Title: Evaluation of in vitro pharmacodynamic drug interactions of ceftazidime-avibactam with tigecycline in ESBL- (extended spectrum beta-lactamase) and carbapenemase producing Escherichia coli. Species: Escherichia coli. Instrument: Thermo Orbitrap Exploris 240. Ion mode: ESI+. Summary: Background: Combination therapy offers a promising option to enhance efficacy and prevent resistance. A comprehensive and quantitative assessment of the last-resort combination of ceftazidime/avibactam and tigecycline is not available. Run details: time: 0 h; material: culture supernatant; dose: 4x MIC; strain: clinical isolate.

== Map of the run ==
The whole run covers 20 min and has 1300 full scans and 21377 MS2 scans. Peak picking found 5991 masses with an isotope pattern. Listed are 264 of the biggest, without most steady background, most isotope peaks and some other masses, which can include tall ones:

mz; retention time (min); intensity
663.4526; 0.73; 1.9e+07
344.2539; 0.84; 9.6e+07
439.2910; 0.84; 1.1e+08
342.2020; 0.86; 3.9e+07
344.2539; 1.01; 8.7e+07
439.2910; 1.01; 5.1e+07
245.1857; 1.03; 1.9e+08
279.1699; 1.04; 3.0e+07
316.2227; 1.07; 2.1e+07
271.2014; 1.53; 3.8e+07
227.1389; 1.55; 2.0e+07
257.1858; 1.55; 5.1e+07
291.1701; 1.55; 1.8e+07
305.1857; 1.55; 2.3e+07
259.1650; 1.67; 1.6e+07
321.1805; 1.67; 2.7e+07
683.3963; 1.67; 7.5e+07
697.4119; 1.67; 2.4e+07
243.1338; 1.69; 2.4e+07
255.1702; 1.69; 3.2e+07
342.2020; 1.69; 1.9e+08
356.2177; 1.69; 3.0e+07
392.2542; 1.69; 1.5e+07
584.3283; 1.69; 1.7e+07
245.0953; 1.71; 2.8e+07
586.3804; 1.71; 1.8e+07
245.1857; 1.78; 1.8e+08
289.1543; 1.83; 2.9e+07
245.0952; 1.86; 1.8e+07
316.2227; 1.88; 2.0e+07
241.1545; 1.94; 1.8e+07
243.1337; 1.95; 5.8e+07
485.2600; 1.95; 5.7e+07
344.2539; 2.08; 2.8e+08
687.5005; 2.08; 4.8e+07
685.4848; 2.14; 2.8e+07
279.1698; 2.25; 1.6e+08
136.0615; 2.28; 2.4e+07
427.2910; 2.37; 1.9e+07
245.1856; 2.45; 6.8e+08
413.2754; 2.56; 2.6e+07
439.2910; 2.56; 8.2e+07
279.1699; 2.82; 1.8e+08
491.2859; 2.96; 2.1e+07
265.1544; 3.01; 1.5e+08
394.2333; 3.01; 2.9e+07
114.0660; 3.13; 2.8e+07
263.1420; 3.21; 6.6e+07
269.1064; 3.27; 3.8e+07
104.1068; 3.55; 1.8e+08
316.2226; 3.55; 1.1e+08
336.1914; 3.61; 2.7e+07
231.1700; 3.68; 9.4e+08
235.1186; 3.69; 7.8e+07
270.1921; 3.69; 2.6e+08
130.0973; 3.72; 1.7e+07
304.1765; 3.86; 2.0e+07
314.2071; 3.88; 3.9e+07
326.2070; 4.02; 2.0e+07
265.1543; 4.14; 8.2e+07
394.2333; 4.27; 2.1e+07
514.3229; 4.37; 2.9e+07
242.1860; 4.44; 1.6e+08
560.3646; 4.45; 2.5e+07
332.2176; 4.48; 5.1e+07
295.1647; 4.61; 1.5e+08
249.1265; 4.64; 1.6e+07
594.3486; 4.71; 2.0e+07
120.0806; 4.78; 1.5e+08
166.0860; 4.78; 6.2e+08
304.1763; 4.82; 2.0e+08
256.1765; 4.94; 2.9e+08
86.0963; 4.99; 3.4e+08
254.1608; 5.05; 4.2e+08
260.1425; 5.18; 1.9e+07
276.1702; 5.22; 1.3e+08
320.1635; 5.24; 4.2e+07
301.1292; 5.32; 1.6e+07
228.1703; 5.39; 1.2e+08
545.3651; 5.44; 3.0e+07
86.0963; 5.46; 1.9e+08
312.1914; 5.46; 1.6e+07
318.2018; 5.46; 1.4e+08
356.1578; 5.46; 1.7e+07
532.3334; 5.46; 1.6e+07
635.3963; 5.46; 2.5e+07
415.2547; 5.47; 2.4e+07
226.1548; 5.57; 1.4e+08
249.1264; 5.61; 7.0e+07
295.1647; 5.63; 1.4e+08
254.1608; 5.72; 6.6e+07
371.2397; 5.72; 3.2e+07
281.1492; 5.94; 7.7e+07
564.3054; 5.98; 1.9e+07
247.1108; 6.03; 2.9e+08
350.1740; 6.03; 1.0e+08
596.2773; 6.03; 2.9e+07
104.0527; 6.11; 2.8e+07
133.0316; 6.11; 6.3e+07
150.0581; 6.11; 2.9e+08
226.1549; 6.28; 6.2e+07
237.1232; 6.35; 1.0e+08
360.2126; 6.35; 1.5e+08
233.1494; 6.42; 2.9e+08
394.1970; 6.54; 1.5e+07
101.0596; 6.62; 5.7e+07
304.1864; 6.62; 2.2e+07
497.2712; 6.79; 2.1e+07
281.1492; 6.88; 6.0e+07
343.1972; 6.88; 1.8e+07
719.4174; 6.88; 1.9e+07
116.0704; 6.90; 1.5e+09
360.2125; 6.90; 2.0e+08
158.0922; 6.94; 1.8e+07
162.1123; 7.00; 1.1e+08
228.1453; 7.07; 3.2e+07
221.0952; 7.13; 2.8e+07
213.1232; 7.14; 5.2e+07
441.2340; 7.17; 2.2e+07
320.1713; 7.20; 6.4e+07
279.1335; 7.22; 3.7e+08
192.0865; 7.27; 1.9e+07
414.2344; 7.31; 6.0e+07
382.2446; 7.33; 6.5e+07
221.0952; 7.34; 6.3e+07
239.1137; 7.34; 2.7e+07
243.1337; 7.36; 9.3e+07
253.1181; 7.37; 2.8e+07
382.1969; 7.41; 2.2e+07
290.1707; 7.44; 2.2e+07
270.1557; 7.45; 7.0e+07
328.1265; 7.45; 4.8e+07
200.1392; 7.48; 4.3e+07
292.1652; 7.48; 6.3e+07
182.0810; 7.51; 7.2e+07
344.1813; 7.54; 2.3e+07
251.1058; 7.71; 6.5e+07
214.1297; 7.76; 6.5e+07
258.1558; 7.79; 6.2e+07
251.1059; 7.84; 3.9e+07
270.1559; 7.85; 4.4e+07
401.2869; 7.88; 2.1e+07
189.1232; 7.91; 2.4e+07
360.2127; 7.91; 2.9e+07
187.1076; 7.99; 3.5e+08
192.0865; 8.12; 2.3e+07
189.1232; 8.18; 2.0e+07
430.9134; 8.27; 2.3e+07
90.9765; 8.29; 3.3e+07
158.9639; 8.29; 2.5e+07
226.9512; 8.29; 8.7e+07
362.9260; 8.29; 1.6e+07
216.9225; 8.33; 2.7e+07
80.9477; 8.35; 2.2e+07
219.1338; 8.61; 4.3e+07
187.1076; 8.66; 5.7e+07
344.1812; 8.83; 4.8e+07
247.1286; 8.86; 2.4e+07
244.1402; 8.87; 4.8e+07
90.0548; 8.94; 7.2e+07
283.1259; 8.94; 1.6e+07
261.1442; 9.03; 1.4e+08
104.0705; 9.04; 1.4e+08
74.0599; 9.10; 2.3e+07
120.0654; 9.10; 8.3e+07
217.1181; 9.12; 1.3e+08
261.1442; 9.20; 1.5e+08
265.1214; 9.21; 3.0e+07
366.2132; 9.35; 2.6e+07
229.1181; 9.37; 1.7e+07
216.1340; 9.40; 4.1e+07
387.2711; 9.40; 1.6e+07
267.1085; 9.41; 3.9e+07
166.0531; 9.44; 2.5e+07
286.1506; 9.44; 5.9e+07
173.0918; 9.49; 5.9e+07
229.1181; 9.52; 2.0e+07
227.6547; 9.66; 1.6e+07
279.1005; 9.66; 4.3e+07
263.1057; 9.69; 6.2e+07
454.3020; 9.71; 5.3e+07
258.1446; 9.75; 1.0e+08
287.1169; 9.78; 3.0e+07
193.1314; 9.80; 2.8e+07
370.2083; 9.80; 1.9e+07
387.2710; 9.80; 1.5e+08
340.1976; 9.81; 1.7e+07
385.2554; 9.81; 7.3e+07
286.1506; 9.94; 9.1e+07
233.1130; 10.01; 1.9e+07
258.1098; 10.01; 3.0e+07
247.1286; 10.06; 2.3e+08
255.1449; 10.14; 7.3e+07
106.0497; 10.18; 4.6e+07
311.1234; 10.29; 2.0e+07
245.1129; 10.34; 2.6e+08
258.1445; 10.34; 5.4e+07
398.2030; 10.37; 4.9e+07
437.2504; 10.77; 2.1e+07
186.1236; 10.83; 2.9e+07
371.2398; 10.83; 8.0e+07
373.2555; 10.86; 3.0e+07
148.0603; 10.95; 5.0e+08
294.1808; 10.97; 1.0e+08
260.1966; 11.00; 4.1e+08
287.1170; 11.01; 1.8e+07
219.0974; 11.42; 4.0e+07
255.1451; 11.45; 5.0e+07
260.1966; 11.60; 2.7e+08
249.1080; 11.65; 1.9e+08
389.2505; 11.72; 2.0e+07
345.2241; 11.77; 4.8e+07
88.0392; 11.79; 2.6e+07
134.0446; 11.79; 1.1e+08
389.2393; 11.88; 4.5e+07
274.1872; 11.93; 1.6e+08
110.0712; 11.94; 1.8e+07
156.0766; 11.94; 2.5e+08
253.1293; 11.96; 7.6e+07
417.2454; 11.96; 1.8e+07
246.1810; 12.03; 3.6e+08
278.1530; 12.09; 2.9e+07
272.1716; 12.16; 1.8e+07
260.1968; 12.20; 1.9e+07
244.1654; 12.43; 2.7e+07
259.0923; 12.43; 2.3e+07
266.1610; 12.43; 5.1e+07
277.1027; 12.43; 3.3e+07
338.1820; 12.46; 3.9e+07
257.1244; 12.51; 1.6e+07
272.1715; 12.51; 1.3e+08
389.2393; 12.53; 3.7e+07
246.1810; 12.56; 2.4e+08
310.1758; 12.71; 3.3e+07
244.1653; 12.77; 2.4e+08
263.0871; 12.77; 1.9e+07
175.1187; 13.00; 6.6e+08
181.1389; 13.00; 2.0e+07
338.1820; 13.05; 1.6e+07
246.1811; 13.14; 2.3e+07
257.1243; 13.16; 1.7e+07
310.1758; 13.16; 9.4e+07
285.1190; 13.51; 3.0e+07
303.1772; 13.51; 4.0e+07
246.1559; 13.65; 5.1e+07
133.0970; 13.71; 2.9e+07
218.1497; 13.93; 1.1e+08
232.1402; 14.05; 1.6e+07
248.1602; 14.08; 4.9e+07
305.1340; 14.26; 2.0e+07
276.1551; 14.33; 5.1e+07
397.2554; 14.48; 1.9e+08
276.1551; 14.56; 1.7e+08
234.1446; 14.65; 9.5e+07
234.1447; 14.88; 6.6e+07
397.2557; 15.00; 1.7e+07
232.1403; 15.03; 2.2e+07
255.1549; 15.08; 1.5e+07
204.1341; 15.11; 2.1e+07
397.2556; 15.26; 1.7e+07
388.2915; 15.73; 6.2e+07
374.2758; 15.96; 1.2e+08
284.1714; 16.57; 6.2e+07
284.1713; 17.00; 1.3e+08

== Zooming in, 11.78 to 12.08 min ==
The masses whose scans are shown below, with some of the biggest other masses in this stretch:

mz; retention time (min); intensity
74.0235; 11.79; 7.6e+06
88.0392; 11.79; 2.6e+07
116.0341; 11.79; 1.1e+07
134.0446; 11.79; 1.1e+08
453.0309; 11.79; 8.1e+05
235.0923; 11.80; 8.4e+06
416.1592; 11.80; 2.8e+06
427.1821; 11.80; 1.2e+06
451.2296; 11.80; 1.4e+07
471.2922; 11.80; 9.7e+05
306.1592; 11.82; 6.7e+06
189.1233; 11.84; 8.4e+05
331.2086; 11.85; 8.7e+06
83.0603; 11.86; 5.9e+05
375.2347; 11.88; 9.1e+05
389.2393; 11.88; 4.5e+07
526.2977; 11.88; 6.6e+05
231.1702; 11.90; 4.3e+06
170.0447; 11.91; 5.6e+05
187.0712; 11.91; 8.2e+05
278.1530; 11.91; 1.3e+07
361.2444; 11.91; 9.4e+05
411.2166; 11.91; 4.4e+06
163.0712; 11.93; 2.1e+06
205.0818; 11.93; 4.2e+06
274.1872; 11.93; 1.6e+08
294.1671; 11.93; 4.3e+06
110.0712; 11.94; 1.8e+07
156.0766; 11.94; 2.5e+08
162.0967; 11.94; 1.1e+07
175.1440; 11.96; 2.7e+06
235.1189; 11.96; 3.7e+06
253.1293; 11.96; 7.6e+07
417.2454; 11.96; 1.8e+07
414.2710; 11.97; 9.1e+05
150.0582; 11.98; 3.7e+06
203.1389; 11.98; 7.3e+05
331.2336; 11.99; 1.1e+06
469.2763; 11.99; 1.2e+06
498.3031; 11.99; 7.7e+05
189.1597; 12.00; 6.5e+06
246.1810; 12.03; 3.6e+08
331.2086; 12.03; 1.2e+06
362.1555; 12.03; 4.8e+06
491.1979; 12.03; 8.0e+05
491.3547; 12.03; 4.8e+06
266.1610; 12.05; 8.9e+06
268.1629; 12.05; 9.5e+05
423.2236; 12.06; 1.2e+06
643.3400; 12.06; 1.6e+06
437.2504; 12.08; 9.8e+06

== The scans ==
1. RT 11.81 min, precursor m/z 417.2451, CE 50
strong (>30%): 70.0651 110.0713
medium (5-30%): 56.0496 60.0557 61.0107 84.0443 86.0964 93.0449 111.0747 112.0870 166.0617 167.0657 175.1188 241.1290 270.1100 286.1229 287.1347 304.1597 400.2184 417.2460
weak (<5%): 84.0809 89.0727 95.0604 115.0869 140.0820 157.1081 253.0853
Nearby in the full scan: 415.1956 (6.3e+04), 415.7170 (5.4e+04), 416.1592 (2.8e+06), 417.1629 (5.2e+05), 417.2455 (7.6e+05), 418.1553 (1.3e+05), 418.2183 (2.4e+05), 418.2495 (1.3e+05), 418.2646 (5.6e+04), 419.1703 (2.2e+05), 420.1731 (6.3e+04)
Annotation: Likely formula C17H32N6O6 ([M+H]+, ion C17H33N6O6+). Likely class: Polypeptides.
Ranked candidates for C17H32N6O6 [M+H]+: Arg-Glu-Ile, CCC(C)C(NC(=O)C(CCC(=O)O)NC(=O)C(N)CCCN=C(N)N)C(=O)O: 0.05; Arg-Glu-Leu, CC(C)CC(NC(=O)C(CCC(=O)O)NC(=O)C(N)CCCN=C(N)N)C(=O)O: 0.05; other: 0.90
Peaks: m/z 56.0496 C3H6N+; m/z 70.0651 C4H8N+; m/z 84.0443 C4H6NO+; m/z 84.0809 C5H10N+; m/z 86.0964 C5H12N+; m/z 93.0449 C5H5N2+; m/z 110.0713 C5H8N3+; m/z 112.0870 C5H10N3+; m/z 115.0869 C5H11N2O+; m/z 140.0820 C6H10N3O+; m/z 157.1081 C6H13N4O+; m/z 166.0617 C7H8N3O2+; m/z 167.0657 C4H11N2O5+; m/z 175.1188 C6H15N4O2+; m/z 241.1290 C10H17N4O3+ loss of C7H16N2O3; m/z 287.1347 C11H19N4O5+ loss of C6H14N2O; m/z 400.2184 C17H30N5O6+ loss of NH3; m/z 417.2460 precursor

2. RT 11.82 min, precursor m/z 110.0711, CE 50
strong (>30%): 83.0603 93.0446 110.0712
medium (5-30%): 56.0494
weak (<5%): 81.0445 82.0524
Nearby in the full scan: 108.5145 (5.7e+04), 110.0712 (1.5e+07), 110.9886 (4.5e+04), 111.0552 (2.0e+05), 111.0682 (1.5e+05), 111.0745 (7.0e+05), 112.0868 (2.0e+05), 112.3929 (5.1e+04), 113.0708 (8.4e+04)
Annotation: Ion formula C5H8N3+; adduct and structure open. Possibly formed in the source.
Peaks: m/z 56.0494 C3H6N+ loss of C2H2N2; m/z 81.0445 C4H5N2+ loss of CH3N; m/z 83.0603 C4H7N2+ loss of HCN; m/z 93.0446 C5H5N2+ loss of NH3; m/z 110.0712 precursor

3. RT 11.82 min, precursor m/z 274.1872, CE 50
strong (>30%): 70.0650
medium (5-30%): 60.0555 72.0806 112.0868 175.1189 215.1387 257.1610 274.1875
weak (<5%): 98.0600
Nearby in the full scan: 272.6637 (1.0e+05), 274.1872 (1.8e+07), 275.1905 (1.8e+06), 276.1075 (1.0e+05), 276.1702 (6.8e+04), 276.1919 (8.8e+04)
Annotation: Likely formula C11H23N5O3 ([M+H]+, ion C11H24N5O3+). Likely class: Carboxylic acids and derivatives.
Ranked candidates for C11H23N5O3 [M+H]+: Arg-Val, CC(C)C(NC(=O)C(N)CCCNC(=N)N)C(=O)O: 0.16; other: 0.84
Peaks: m/z 70.0650 C4H8N+; m/z 72.0806 C4H10N+; m/z 112.0868 C5H10N3+ loss of C6H14N2O3; m/z 175.1189 C6H15N4O2+ loss of C5H9NO; m/z 215.1387 C10H19N2O3+ loss of CH5N3; m/z 257.1610 C11H21N4O3+ loss of NH3; m/z 274.1875 precursor

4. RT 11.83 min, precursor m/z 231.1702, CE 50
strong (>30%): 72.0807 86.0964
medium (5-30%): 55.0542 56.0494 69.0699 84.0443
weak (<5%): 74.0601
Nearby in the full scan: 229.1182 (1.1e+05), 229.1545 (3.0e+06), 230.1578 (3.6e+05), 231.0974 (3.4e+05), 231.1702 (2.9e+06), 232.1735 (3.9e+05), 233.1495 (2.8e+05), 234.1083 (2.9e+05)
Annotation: Likely formula C11H22N2O3 ([M+H]+, ion C11H23N2O3+). Likely class: Carboxylic acids and derivatives.
Peaks: m/z 55.0542 C4H7+ loss of C7H16N2O3; m/z 56.0494 C3H6N+ loss of C8H17NO3; m/z 69.0699 C5H9+ loss of C6H14N2O3; m/z 72.0807 C4H10N+ loss of C7H13NO3; m/z 84.0443 C4H6NO+ loss of C7H17NO2; m/z 86.0964 C5H12N+ loss of C6H11NO3

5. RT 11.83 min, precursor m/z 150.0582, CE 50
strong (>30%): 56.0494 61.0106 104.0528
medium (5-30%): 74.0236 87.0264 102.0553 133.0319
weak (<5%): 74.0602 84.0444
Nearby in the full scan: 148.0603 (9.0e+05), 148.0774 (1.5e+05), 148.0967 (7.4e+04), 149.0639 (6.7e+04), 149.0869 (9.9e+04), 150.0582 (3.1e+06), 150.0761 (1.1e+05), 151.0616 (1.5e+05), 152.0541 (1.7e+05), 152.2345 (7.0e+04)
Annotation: [M+H]+, C5H11NO2S, CSCCC(N)C(=O)O, Methionine [level 2]. (Organic acids and derivatives / Carboxylic acids and derivatives).
Peaks: m/z 56.0494 C3H6N+ loss of C2H6O2S; m/z 61.0106 C2H5S+ loss of C3H7NO2; m/z 74.0236 C2H4NO2+ loss of C3H8S; m/z 74.0602 C3H8NO+ loss of C2H4OS; m/z 84.0444 C4H6NO+; m/z 87.0264 C4H7S+ loss of CH5NO2; m/z 102.0553 C4H8NO2+ loss of CH4S; m/z 104.0528 C4H10NS+ loss of CH2O2; m/z 133.0319 C5H9O2S+ loss of NH3

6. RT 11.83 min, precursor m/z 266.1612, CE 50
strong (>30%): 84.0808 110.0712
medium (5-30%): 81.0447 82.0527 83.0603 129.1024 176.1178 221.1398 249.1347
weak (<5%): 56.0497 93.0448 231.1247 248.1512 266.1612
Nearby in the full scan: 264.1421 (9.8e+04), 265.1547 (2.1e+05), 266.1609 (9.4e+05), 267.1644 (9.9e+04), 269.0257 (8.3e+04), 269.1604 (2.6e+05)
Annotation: Ion formula C12H20N5O2+; adduct and structure open. Likely class: Carboxylic acids and derivatives.
Peaks: m/z 81.0447 C4H5N2+ loss of C8H15N3O2; m/z 83.0603 C4H7N2+ loss of C8H13N3O2; m/z 84.0808 C5H10N+ loss of C7H10N4O2; m/z 110.0712 C5H8N3+ loss of C7H12N2O2; m/z 129.1024 C6H13N2O+ loss of C6H7N3O; m/z 176.1178 C10H14N3+ loss of C2H6N2O2; m/z 248.1512 C12H18N5O+ loss of H2O; m/z 249.1347 C12H17N4O2+ loss of NH3; m/z 266.1612 precursor

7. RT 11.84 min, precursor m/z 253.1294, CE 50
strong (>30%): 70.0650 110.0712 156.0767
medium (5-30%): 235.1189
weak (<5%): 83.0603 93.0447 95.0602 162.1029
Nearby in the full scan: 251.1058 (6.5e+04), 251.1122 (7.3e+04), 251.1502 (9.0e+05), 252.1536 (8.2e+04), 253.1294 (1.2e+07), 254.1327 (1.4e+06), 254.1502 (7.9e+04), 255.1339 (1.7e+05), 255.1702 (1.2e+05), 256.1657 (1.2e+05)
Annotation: Ion formula C11H17N4O3+; adduct and structure open. Likely class: Carboxylic acids and derivatives.
Peaks: m/z 70.0650 C4H8N+ loss of C7H9N3O3; m/z 83.0603 C4H7N2+ loss of C7H10N2O3; m/z 95.0602 C5H7N2+ loss of C6H10N2O3; m/z 110.0712 C5H8N3+ loss of C6H9NO3; m/z 156.0767 C6H10N3O2+ loss of C5H7NO; m/z 235.1189 C11H15N4O2+ loss of H2O

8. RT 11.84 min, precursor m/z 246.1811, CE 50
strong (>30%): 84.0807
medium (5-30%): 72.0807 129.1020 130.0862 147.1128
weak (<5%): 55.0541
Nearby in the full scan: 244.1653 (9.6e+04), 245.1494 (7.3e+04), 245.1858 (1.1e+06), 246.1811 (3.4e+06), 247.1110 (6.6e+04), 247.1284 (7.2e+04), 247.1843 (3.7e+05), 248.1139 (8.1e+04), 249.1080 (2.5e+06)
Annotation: Likely formula C11H23N3O3 ([M+H]+, ion C11H24N3O3+). Likely class: Carboxylic acids and derivatives.
Peaks: m/z 72.0807 C4H10N+ loss of C7H14N2O3; m/z 84.0807 C5H10N+ loss of C6H14N2O3; m/z 129.1020 C6H13N2O+ loss of C5H11NO2; m/z 130.0862 C6H12NO2+ loss of C5H12N2O; m/z 147.1128 C6H15N2O2+ loss of C5H9NO

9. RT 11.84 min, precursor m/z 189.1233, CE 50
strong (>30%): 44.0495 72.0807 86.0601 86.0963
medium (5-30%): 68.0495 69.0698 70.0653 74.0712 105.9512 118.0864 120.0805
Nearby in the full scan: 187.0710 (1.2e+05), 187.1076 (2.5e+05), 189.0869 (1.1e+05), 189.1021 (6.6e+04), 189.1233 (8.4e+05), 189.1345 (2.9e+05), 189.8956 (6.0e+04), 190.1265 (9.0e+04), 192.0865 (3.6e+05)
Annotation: Ion formula C8H17N2O3+; adduct and structure open. Likely class: Carboxylic acids and derivatives. Possibly formed in the source.
Peaks: m/z 44.0495 C2H6N+ loss of C6H11NO3; m/z 68.0495 C4H6N+ loss of C4H11NO3; m/z 69.0698 C5H9+ loss of C3H8N2O3; m/z 70.0653 C4H8N+ loss of C4H9NO3; m/z 72.0807 C4H10N+ loss of C4H7NO3; m/z 86.0601 C4H8NO+ loss of C4H9NO2; m/z 86.0963 C5H12N+ loss of C3H5NO3; m/z 118.0864 C5H12NO2+ loss of C3H5NO

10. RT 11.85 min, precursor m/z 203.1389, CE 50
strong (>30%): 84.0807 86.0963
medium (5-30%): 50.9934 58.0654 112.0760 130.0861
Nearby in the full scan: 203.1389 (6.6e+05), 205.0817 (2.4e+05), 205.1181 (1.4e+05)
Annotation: Ion formula C9H19N2O3+; adduct and structure open.
Peaks: m/z 58.0654 C3H8N+ loss of C6H11NO3; m/z 84.0807 C5H10N+ loss of C4H9NO3; m/z 86.0963 C5H12N+ loss of C4H7NO3; m/z 112.0760 C6H10NO+ loss of C3H9NO2; m/z 130.0861 C6H12NO2+ loss of C3H7NO

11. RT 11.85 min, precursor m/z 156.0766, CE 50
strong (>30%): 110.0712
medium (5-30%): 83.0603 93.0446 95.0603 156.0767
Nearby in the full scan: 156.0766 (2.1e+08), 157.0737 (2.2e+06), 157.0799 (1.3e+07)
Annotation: C6H9N3O2, seen as [M+H]+. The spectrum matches histidine, NC(Cc1cnc[nH]1)C(=O)O (MSI level 2). Belongs to Carboxylic acids and derivatives.
Peaks: m/z 83.0603 C4H7N2+ loss of C2H3NO2; m/z 93.0446 C5H5N2+ loss of CH5NO2; m/z 95.0603 C5H7N2+ loss of CH3NO2; m/z 110.0712 C5H8N3+ histidine immonium; m/z 156.0767 precursor

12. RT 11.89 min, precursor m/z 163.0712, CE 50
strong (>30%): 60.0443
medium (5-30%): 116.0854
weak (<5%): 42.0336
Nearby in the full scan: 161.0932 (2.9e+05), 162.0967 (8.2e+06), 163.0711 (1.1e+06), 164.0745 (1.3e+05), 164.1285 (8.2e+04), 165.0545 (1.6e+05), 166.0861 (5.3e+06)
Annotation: Likely formula C5H10N2O4 ([M+H]+, ion C5H11N2O4+). Likely class: Carboxylic acids and derivatives.
Ranked candidates for C5H10N2O4 [M+H]+: Serylglycine, NC(CO)C(=O)NCC(=O)O: 0.34; Glycyl-serine, NCC(=O)NC(CO)C(=O)O: 0.03; other: 0.63
Peaks: m/z 60.0443 C2H6NO+ loss of C3H5NO3

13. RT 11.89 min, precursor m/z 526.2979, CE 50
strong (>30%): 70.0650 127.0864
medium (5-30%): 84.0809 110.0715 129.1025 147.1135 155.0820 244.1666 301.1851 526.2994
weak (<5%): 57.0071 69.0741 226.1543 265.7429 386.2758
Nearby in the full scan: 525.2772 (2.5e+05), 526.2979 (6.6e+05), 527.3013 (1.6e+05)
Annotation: Likely formula C23H39N7O7 ([M+H]+, ion C23H40N7O7+). Likely class: Polypeptides.
Ranked candidates for C23H39N7O7 [M+H]+: CC(NC(=O)C1CCCN1C(=O)CN)C(=O)NCC(=O)N1CCCC1C(=O)NC(CCCCN)C(=O)O (in silico): 0.12; other: 0.88
Peaks: m/z 70.0650 C4H8N+; m/z 84.0809 C5H10N+; m/z 110.0715 C5H8N3+; m/z 127.0864 C6H11N2O+; m/z 129.1025 C6H13N2O+; m/z 147.1135 C6H15N2O2+; m/z 155.0820 C7H11N2O2+; m/z 226.1543 C11H20N3O2+; m/z 301.1851 C11H23N7O3+•; m/z 386.2758 C18H36N5O4+ loss of C5H4N2O3; m/z 526.2994 precursor

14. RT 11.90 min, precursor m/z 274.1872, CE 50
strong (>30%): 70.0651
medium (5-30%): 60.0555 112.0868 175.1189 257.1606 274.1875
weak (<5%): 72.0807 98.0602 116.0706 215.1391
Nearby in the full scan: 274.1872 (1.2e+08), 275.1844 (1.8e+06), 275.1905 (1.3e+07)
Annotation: Likely formula C11H23N5O3 ([M+H]+, ion C11H24N5O3+). Likely class: Carboxylic acids and derivatives.
Ranked candidates for C11H23N5O3 [M+H]+: Arg-Val, CC(C)C(NC(=O)C(N)CCCNC(=N)N)C(=O)O: 0.16; other: 0.84
Peaks: m/z 70.0651 C4H8N+; m/z 72.0807 C4H10N+; m/z 112.0868 C5H10N3+ loss of C6H14N2O3; m/z 175.1189 C6H15N4O2+ loss of C5H9NO; m/z 215.1391 C10H19N2O3+ loss of CH5N3; m/z 257.1606 C11H21N4O3+ loss of NH3; m/z 274.1875 precursor

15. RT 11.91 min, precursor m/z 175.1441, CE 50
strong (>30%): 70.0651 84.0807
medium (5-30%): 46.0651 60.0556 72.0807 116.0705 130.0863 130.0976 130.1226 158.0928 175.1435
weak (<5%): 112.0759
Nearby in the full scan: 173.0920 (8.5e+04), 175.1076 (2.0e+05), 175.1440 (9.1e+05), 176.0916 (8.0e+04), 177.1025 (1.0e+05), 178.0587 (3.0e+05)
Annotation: Ion formula C8H19N2O2+; adduct and structure open. Likely class: Carboxylic acids and derivatives.
Peaks: m/z 46.0651 C2H8N+ loss of C6H11NO2; m/z 70.0651 C4H8N+ loss of C4H11NO2; m/z 72.0807 C4H10N+ loss of C4H9NO2; m/z 84.0807 C5H10N+ loss of C3H9NO2; m/z 112.0759 C6H10NO+; m/z 116.0705 C5H10NO2+ loss of C3H9N; m/z 130.0863 C6H12NO2+ loss of C2H7N; m/z 130.1226 C7H16NO+ loss of CH3NO; m/z 175.1435 precursor

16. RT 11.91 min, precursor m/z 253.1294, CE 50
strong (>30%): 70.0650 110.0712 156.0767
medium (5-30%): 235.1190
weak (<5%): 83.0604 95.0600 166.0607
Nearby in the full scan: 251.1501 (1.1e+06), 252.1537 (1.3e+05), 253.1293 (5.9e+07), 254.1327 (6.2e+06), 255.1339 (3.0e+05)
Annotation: Ion formula C11H17N4O3+; adduct and structure open. Likely class: Carboxylic acids and derivatives.
Peaks: m/z 70.0650 C4H8N+ loss of C7H9N3O3; m/z 83.0604 C4H7N2+ loss of C7H10N2O3; m/z 95.0600 C5H7N2+ loss of C6H10N2O3; m/z 110.0712 C5H8N3+ loss of C6H9NO3; m/z 156.0767 C6H10N3O2+ loss of C5H7NO; m/z 235.1190 C11H15N4O2+ loss of H2O

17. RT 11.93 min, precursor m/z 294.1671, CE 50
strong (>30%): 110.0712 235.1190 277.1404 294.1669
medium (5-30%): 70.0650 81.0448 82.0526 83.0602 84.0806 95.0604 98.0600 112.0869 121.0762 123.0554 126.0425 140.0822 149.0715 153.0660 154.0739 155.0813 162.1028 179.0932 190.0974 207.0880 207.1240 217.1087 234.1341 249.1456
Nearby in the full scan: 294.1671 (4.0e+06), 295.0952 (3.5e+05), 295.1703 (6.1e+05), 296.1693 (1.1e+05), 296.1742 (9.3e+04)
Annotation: Likely formula C12H19N7O2 ([M+H]+, ion C12H20N7O2+). Likely class: Carboxylic acids and derivatives.
Peaks: m/z 70.0650 C4H8N+; m/z 81.0448 C4H5N2+; m/z 83.0602 C4H7N2+; m/z 84.0806 C5H10N+; m/z 95.0604 C5H7N2+ loss of C7H13N5O2; m/z 98.0600 C5H8NO+ loss of C7H12N6O; m/z 110.0712 C5H8N3+ loss of C7H12N4O2; m/z 112.0869 C5H10N3+ loss of C7H10N4O2; m/z 121.0762 C7H9N2+ loss of C5H11N5O2; m/z 123.0554 C6H7N2O+ loss of C6H13N5O; m/z 140.0822 C6H10N3O+ loss of C6H10N4O; m/z 149.0715 C8H9N2O+ loss of C4H11N5O; m/z 153.0660 C7H9N2O2+ loss of C5H11N5; m/z 155.0813 C7H11N2O2+ loss of C5H9N5; m/z 162.1028 C9H12N3+ loss of C3H8N4O2; m/z 179.0932 C8H11N4O+ loss of C4H9N3O; m/z 190.0974 C10H12N3O+ loss of C2H8N4O; m/z 207.0880 C9H11N4O2+ loss of C3H9N3; m/z 207.1240 C10H15N4O+ loss of C2H5N3O; m/z 217.1087 C11H13N4O+ loss of CH7N3O; m/z 234.1341 C11H16N5O+ loss of CH4N2O; m/z 235.1190 C11H15N4O2+ loss of CH5N3; m/z 249.1456 C11H17N6O+ loss of CH3NO; m/z 277.1404 C12H17N6O2+ loss of NH3; m/z 294.1669 precursor

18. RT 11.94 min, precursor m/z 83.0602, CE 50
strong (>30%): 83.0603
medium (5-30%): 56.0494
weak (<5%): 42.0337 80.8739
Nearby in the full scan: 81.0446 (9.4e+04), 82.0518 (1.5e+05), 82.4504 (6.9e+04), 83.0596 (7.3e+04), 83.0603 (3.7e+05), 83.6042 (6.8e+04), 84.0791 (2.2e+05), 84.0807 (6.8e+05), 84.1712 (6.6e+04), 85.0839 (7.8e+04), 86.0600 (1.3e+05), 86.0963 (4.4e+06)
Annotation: Likely formula C4H6N2 ([M+H]+, ion C4H7N2+).
Ranked candidates for C4H6N2 [M+H]+: Fomepizole, Cc1cn[nH]c1: 0.24; 1-Methylimidazole, Cn1ccnc1: 0.09; 4-methylimidazole, Cc1cnc[nH]1: 0.03; other: 0.64
Peaks: m/z 42.0337 C2H4N+ loss of C2H3N; m/z 56.0494 C3H6N+ loss of HCN; m/z 83.0603 precursor

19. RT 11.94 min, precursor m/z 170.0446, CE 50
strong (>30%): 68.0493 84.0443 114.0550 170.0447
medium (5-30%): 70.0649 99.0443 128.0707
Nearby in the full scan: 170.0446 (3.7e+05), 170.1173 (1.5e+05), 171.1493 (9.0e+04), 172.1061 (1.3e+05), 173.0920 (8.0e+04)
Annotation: Ion formula C7H8NO4+; adduct and structure open. Possibly formed in the source.
Peaks: m/z 68.0493 C4H6N+ loss of C3H2O4; m/z 70.0649 C4H8N+ loss of C3O4; m/z 84.0443 C4H6NO+ loss of C3H2O3; m/z 99.0443 C5H7O2+ loss of C2HNO2; m/z 114.0550 C5H8NO2+ loss of C2O2; m/z 170.0447 precursor

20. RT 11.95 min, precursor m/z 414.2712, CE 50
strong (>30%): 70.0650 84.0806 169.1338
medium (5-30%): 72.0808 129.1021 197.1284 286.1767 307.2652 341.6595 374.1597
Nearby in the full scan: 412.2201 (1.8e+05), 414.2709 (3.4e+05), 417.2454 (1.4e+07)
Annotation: Likely formula C19H35N5O5 ([M+H]+, ion C19H36N5O5+). Likely class: Polypeptides.
Ranked candidates for C19H35N5O5 [M+H]+: CC(NC(=O)C(NC(=O)C1CCCN1C(=O)C(N)CCCCN)C(C)C)C(=O)O (in silico): 0.20; other: 0.80
Peaks: m/z 70.0650 C4H8N+; m/z 72.0808 C4H10N+; m/z 84.0806 C5H10N+; m/z 129.1021 C6H13N2O+; m/z 169.1338 C9H17N2O+; m/z 197.1284 C10H17N2O2+; m/z 286.1767 C13H24N3O4+ loss of C6H12N2O

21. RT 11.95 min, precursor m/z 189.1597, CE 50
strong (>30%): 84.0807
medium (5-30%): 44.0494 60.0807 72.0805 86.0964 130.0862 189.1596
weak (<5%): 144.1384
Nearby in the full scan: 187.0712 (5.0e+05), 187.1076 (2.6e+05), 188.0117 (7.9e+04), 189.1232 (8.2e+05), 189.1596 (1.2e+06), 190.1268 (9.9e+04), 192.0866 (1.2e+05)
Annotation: Putatively Nepsilon,nepsilon,nepsilon-trimethyllysine (C9H20N2O2, [M+H]+): NC(CCCC[N+](C)(C)C)C(=O)[O-]. Class: Organic acids and derivatives > Carboxylic acids and derivatives.
Peaks: m/z 60.0807 C3H10N+ protonated trimethylamine; m/z 84.0807 C5H10N+ loss of C4H11NO2; m/z 86.0964 C5H12N+ loss of C4H9NO2; m/z 130.0862 C6H12NO2+ loss of C3H9N; m/z 144.1384 C8H18NO+ loss of CH3NO; m/z 189.1596 precursor

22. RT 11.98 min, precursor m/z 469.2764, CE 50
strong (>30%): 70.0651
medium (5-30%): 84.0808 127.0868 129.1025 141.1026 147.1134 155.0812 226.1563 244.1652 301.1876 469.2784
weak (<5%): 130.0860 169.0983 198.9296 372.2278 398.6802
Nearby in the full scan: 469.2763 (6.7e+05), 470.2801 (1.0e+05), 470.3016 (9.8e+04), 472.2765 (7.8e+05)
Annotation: Likely formula C21H36N6O6 ([M+H]+, ion C21H37N6O6+). Likely class: Polypeptides.
Ranked candidates for C21H36N6O6 [M+H]+: CC(NC(=O)C1CCCN1)C(=O)NCC(=O)N1CCCC1C(=O)NC(CCCCN)C(=O)O (in silico): 0.22; other: 0.78
Peaks: m/z 70.0651 C4H8N+; m/z 84.0808 C5H10N+; m/z 127.0868 C6H11N2O+; m/z 129.1025 C6H13N2O+; m/z 130.0860 C6H12NO2+; m/z 141.1026 C7H13N2O+; m/z 147.1134 C6H15N2O2+; m/z 155.0812 C7H11N2O2+; m/z 244.1652 C11H22N3O3+; m/z 301.1876 C13H25N4O4+ loss of C8H12N2O2; m/z 469.2784 precursor

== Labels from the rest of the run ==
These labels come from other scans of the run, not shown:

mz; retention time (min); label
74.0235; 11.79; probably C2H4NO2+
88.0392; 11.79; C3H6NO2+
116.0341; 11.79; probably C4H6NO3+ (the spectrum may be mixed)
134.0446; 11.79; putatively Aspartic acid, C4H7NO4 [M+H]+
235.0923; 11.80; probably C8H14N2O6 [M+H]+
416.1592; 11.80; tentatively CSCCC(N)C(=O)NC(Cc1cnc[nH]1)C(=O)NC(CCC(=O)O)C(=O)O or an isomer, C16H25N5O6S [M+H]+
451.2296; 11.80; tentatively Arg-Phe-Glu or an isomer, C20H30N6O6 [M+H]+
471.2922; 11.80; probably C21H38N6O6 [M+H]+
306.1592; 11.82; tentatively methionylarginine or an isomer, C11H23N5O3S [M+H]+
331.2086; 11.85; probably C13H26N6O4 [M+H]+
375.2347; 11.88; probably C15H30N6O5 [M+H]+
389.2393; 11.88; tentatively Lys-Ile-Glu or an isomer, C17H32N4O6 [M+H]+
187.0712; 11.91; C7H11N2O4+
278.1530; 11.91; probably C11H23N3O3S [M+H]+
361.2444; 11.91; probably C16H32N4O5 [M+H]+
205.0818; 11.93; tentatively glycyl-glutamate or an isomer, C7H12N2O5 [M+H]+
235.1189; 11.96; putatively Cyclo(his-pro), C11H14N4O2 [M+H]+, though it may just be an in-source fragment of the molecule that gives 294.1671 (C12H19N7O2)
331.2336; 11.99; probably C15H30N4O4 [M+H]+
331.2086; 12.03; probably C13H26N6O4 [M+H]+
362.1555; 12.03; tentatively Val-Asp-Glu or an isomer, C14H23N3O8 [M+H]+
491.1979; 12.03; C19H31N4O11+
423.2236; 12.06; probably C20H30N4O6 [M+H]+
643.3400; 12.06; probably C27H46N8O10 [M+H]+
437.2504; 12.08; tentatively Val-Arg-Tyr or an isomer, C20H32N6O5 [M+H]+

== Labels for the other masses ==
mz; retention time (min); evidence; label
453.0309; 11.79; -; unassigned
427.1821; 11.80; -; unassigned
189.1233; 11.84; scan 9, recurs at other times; C8H17N2O3+ (perhaps background, or a peak's tail)
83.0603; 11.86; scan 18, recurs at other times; probably C4H6N2 [M+H]+ (perhaps background, or a peak's tail)
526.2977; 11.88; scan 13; probably C23H39N7O7 [M+H]+
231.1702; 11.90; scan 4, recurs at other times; probably C11H22N2O3 [M+H]+ (perhaps background, or a peak's tail)
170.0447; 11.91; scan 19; C7H8NO4+
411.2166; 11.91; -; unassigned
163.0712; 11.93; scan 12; probably C5H10N2O4 [M+H]+
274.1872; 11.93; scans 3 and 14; probably C11H23N5O3 [M+H]+
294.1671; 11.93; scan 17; probably C12H19N7O2 [M+H]+
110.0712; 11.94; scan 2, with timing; C5H8N3+, probably an in-source fragment of the molecule that gives 156.0766 (putatively histidine)
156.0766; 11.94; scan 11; putatively histidine, C6H9N3O2 [M+H]+
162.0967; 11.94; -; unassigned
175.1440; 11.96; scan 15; C8H19N2O2+
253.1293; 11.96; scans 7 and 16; C11H17N4O3+
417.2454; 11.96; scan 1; probably C17H32N6O6 [M+H]+
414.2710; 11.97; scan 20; probably C19H35N5O5 [M+H]+
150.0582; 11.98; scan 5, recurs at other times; putatively Methionine, C5H11NO2S [M+H]+ (perhaps background, or a peak's tail)
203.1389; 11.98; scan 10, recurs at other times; C9H19N2O3+ (perhaps background, or a peak's tail)
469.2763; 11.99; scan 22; probably C21H36N6O6 [M+H]+
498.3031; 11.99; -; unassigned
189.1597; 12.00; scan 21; putatively Nepsilon,nepsilon,nepsilon-trimethyllysine, C9H20N2O2 [M+H]+
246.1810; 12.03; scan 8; probably C11H23N3O3 [M+H]+
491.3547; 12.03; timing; probably [2M+H]+ of the molecule that gives 246.1810 (C11H23N3O3)
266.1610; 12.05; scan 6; C12H20N5O2+
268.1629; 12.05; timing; probably [M+Na]+ of the molecule that gives 246.1810 (C11H23N3O3)

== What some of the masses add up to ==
- At 11.94 min, 2 masses probably come from one molecule, putatively histidine (C6H9N3O2): 156.0766 [M+H]+ and 110.0712 fragment.
- At 12.03 min, 3 masses probably come from one molecule, C11H23N3O3: 246.1810 [M+H]+, 268.1629 [M+Na]+ and 491.3547 [2M+H]+.